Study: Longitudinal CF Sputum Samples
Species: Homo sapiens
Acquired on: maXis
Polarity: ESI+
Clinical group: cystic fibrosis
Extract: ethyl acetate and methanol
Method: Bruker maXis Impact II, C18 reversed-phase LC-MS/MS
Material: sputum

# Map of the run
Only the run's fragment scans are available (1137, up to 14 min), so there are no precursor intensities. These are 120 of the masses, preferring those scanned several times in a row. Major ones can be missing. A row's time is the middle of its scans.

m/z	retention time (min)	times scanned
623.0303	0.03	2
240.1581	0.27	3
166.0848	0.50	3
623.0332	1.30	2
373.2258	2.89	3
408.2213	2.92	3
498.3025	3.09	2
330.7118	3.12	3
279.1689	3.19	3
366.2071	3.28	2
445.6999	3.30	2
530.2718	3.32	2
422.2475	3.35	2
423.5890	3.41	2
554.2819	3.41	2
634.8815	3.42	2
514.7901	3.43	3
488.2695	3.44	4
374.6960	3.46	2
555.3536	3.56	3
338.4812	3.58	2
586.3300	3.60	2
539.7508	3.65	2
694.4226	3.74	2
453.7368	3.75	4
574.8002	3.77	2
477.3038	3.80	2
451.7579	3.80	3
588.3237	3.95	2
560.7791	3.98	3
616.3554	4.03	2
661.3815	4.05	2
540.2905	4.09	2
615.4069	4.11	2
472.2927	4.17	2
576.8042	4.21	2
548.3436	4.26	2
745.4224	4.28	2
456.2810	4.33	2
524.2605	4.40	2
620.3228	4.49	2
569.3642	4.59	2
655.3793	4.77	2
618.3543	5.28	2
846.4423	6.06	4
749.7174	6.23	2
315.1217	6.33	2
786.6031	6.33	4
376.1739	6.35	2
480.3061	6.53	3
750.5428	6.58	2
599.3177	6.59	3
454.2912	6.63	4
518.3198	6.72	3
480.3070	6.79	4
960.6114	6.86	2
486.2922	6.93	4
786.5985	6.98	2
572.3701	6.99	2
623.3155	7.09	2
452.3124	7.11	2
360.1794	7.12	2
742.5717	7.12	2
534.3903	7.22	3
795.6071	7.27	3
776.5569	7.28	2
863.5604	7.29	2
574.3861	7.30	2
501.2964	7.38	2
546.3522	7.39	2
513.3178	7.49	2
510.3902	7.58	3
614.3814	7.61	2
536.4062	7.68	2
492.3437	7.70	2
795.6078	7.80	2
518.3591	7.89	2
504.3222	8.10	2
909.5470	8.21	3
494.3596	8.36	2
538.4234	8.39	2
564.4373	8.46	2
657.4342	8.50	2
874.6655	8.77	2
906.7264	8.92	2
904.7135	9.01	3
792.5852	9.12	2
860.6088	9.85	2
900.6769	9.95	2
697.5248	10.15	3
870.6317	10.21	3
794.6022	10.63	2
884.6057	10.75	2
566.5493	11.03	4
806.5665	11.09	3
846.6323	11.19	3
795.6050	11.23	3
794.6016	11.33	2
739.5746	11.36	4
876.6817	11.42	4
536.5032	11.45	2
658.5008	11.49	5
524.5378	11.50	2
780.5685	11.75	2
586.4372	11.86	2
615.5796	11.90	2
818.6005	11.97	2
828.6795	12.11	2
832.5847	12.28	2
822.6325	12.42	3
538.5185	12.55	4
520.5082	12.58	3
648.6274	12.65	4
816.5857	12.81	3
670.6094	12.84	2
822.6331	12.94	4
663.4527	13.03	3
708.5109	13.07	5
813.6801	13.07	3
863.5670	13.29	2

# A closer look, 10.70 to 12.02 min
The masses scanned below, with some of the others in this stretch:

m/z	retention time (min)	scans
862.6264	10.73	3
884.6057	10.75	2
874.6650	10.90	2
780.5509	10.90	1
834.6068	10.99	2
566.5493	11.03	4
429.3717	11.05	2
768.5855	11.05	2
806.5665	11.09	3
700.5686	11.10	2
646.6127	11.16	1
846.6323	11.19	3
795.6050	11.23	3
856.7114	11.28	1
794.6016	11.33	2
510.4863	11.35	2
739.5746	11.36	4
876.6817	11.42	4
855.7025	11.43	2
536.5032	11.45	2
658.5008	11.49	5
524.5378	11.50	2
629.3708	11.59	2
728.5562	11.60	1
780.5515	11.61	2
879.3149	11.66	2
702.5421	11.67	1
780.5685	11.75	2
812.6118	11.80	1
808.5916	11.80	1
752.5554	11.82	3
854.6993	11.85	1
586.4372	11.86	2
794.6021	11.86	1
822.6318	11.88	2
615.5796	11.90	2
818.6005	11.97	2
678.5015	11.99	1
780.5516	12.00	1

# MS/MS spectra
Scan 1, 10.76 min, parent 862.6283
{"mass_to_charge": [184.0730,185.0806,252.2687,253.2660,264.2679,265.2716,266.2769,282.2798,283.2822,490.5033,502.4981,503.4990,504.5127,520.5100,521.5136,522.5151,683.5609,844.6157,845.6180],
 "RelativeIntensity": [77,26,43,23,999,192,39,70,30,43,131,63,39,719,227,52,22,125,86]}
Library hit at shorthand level: Hex2Cer 18:1;O2/16:0 | C46H87NO13 | [M+H]+. Compound class: dihexosylceramide.
Fragment ions: 264.2679 = C18H34N+; 504.5127 = C34H66NO+

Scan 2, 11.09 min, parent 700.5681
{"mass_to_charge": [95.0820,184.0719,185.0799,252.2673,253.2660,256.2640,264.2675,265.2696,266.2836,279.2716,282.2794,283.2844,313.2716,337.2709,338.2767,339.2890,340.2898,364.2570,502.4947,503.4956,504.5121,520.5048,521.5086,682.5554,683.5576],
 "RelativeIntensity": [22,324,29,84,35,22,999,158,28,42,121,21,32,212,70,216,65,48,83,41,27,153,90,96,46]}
[M+H]+ of HexCer 18:1;O2/16:0, C40H77NO8 (rule-based lipid annotation).
Fragment ions: 252.2673 = C17H34N+; 264.2675 = C18H34N+; 337.2709 = C21H37O3+; 339.2890 = C24H37N+•; 502.4947 = C34H64NO+ (loss of C6H14O7); 520.5048 = C34H66NO2+ (loss of C6H12O6); 682.5554 = C40H76NO7+ (loss of H2O)

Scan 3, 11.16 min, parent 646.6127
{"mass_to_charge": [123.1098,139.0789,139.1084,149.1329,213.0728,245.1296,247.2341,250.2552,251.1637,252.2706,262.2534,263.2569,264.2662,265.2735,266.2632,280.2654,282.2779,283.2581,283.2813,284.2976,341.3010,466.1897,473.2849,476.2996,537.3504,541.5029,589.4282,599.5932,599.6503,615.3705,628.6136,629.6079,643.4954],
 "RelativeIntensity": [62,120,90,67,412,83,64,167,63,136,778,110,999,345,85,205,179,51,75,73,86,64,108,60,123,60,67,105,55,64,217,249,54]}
The fragments point to ceramide: Cer 18:1;O2/24:2, C42H79NO3, [M+H]+.
Fragment ions: 264.2662 = C18H34N+; 282.2779 = C18H36NO+; 341.3010 = C21H41O3+; 599.5932 = C41H77NO+•; 629.6079 = C42H79NO2+•

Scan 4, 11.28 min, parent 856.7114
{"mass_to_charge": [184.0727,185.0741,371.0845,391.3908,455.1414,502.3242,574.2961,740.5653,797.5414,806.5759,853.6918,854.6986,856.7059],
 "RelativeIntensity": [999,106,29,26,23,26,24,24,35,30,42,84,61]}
[M+H]+ of PC O-42:2, C50H98NO7P (rule-based lipid annotation).

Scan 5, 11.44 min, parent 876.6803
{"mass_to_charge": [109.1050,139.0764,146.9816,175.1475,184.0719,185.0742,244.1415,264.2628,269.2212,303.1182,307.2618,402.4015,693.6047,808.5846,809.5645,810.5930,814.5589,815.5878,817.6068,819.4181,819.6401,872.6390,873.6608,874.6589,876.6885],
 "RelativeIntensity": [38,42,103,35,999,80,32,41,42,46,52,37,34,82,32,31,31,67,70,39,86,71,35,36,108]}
[M+H]+ of PC O-44:6, C52H94NO7P.
Fragment ions: 307.2618 = C20H35O2+; 817.6068 = C49H86O7P+ (loss of C3H9N)

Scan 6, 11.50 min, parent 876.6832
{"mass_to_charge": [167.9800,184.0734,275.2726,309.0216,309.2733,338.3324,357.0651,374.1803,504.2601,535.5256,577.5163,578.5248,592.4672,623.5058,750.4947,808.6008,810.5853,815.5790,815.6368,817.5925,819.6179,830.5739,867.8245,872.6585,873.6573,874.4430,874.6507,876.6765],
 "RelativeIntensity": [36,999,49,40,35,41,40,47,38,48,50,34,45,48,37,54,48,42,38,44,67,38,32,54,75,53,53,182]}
Lipid: PC O-44:6 (C52H94NO7P, [M+H]+).
Fragment ions: 275.2726 = C20H35+; 577.5163 = C37H69O4+; 592.4672 = C32H67NO6P+; 819.6179 = C49H88O7P+ (loss of C3H7N); 876.6765 = C52H95NO7P+ precursor

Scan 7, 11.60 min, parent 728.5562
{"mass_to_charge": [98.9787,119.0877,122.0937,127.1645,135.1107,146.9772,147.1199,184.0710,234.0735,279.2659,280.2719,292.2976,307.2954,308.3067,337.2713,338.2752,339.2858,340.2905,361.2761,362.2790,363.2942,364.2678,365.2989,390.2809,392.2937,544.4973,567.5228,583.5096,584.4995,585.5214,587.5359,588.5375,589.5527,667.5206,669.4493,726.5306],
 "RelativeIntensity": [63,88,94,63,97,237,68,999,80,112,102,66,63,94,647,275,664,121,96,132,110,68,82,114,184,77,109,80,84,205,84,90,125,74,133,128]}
Composition C41H79NO7P+; not identified further. Likely class: Glycerophospholipids.
Fragment ions: 234.0735 = C12H12NO4+; 279.2659 = C19H35O+; 292.2976 = C20H38N+; 307.2954 = C21H39O+; 337.2713 = C21H37O3+; 339.2858 = C21H39O3+; 392.2937 = C27H38NO+; 584.4995 = C38H66NO3+; 585.5214 = C39H69O3+; 587.5359 = C39H71O3+ (loss of C2H8NO4P); 589.5527 = C39H73O3+ (loss of C2H6NO4P)

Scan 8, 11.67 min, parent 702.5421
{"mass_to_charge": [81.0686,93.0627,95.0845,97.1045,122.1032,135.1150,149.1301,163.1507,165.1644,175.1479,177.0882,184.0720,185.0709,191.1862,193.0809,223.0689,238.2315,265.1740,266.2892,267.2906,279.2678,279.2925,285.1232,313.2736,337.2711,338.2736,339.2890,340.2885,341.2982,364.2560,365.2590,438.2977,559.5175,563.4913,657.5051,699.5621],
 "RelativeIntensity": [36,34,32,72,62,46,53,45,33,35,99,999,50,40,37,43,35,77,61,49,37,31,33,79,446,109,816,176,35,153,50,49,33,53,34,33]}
Composition C39H77NO7P+; not identified further. Likely class: Glycerophospholipids.
Fragment ions: 135.1150 = C10H15+; 337.2711 = C21H37O3+; 339.2890 = C24H37N+•; 364.2560 = C18H39NO4P+

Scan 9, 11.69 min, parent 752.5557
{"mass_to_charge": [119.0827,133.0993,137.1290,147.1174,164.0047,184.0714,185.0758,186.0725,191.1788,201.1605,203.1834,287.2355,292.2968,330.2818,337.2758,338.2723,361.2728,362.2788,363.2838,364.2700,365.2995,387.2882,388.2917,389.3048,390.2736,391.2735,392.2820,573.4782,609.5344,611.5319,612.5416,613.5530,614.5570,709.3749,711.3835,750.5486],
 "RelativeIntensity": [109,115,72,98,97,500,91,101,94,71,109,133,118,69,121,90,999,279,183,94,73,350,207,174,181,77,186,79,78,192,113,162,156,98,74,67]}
Composition C43H79NO7P+; not identified further. Likely class: Glycerophospholipids.
Fragment ions: 133.0993 = C10H13+; 191.1788 = C14H23+; 287.2355 = C20H31O+; 292.2968 = C20H38N+; 388.2917 = C25H40O3+•; 389.3048 = C28H39N+•; 611.5319 = C41H71O3+ (loss of C2H8NO4P); 612.5416 = C37H75NO3P+ (loss of C6H4O4); 613.5530 = C41H73O3+ (loss of C2H6NO4P)

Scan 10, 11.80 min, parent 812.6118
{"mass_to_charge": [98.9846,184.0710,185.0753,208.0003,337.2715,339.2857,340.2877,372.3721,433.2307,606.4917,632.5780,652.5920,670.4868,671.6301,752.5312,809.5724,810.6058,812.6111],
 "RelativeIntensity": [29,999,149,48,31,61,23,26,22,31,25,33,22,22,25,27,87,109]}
Level 3: PC 38:3 | C46H86NO8P | [M+H]+.
Fragment ions: 339.2857 = C21H39O3+

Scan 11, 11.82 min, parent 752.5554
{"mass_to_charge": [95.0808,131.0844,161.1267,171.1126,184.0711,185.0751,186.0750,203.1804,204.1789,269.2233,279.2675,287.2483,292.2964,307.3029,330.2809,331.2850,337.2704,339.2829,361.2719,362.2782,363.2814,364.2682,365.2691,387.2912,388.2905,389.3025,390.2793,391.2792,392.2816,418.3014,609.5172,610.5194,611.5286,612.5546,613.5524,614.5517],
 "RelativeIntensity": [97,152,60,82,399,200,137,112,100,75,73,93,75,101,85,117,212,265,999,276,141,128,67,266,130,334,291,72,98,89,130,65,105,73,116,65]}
Composition C43H79NO7P+; not identified further. Likely class: Glycerophospholipids.
Fragment ions: 131.0844 = C10H11+; 186.0750 = C8H12NO4+; 269.2233 = C20H29+; 279.2675 = C19H35O+; 292.2964 = C20H38N+; 331.2850 = C22H37NO+•; 337.2704 = C21H37O3+; 361.2719 = C23H37O3+; 387.2912 = C28H37N+•; 389.3025 = C25H41O3+; 391.2792 = C24H39O4+; 613.5524 = C41H73O3+ (loss of C2H6NO4P)

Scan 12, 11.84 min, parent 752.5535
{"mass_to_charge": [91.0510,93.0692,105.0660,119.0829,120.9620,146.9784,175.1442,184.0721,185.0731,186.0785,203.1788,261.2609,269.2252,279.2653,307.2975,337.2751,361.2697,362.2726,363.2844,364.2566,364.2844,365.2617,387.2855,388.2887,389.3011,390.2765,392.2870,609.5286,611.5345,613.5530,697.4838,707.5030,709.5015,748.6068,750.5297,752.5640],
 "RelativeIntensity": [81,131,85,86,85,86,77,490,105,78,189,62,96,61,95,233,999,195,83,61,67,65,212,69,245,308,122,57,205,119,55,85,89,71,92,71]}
Composition C43H79NO7P+; not identified further. Likely class: Glycerophospholipids.
Fragment ions: 93.0692 = C7H9+; 203.1788 = C15H23+; 269.2252 = C20H29+; 279.2653 = C19H35O+; 307.2975 = C21H39O+; 337.2751 = C24H35N+•; 361.2697 = C23H37O3+; 363.2844 = C23H39O3+; 364.2566 = C18H39NO4P+; 387.2855 = C25H39O3+; 389.3011 = C25H41O3+; 390.2765 = C27H36NO+; 392.2870 = C20H43NO4P+; 611.5345 = C41H71O3+ (loss of C2H8NO4P); 613.5530 = C41H73O3+ (loss of C2H6NO4P)

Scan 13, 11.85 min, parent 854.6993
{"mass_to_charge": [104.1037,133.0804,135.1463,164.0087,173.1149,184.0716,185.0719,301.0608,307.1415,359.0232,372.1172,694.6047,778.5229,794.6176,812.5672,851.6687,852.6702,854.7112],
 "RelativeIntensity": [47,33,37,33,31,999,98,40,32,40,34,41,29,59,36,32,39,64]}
Lipid: PC O-42:3 (C50H96NO7P, [M+H]+).
Fragment ions: 694.6047 = C39H85NO6P+ (loss of C11H12O)

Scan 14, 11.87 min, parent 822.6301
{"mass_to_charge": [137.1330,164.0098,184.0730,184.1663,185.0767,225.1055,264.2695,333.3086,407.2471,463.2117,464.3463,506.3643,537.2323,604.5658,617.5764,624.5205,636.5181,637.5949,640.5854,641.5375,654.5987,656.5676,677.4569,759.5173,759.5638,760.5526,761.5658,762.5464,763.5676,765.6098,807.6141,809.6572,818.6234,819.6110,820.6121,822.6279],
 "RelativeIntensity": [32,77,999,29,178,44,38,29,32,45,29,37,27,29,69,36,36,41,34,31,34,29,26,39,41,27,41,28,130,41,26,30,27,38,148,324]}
Lipid: PC O-40:5 (C48H88NO7P, [M+H]+).
Fragment ions: 164.0098 = C4H7NO4P+; 759.5638 = C46H80O6P+; 765.6098 = C46H86O6P+ (loss of C2H3NO); 822.6279 = C48H89NO7P+ precursor

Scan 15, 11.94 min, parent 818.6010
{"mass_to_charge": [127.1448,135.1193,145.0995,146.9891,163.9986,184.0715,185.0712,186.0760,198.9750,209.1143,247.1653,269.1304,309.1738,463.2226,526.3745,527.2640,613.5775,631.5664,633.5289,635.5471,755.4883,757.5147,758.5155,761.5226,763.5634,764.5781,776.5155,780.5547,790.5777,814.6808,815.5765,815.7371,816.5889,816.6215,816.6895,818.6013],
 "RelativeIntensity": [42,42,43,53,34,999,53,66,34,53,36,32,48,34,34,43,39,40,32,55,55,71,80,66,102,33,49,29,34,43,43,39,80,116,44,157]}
ether phosphatidylcholine; PC O-40:7; C48H84NO7P; [M+H]+.
Fragment ions: 145.0995 = C11H13+; 209.1143 = C12H17O3+; 818.6013 = C48H85NO7P+ precursor

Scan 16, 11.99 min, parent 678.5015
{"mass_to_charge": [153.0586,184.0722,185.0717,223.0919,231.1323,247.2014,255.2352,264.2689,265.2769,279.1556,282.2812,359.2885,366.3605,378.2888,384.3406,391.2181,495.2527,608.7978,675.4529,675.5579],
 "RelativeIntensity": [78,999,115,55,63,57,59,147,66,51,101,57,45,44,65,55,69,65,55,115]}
phosphatidylcholine; PC 28:0; C36H72NO8P; [M+H]+.
Fragment ions: 279.1556 = C16H23O4+

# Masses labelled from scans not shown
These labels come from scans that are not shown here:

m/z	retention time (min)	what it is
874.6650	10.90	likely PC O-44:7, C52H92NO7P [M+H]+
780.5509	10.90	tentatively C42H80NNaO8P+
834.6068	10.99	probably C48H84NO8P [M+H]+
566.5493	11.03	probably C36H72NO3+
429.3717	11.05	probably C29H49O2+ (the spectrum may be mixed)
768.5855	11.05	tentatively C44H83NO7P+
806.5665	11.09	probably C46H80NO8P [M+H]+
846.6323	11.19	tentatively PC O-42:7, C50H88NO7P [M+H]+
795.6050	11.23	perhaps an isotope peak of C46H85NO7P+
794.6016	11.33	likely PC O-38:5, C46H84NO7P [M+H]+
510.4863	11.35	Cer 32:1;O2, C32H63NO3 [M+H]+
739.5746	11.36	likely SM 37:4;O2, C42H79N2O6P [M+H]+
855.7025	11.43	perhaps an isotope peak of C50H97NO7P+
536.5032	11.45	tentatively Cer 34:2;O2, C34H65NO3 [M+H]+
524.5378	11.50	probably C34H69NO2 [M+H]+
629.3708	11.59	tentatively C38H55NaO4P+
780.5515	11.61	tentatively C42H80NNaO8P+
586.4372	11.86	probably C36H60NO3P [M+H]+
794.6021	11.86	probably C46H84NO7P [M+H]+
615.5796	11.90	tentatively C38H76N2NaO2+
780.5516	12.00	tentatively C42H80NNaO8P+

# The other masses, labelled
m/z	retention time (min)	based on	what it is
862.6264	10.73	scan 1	putatively Hex2Cer 18:1;O2/16:0, C46H87NO13 [M+H]+
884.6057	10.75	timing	probably [M+Na]+ of the molecule that gives 862.6264 (putatively Hex2Cer 18:1;O2/16:0)
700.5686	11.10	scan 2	HexCer 18:1;O2/16:0, C40H77NO8 [M+H]+
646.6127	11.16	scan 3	Cer 18:1;O2/24:2, C42H79NO3 [M+H]+
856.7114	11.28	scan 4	PC O-42:2, C50H98NO7P [M+H]+
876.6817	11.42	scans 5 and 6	PC O-44:6, C52H94NO7P [M+H]+
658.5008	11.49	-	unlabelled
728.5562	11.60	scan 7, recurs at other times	C41H79NO7P+ (perhaps background, or a peak's tail)
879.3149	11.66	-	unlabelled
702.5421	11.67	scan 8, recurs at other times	C39H77NO7P+ (perhaps background, or a peak's tail)
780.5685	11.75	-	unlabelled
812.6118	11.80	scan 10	PC 38:3, C46H86NO8P [M+H]+
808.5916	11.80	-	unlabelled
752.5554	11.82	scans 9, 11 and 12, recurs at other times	C43H79NO7P+ (perhaps background, or a peak's tail)
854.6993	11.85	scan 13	PC O-42:3, C50H96NO7P [M+H]+
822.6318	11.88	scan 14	PC O-40:5, C48H88NO7P [M+H]+
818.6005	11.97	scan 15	PC O-40:7, C48H84NO7P [M+H]+
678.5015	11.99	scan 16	PC 28:0, C36H72NO8P [M+H]+

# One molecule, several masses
- At 10.73 min, 2 masses probably come from one molecule, putatively Hex2Cer 18:1;O2/16:0 (C46H87NO13): 862.6264 [M+H]+ and 884.6057 [M+Na]+.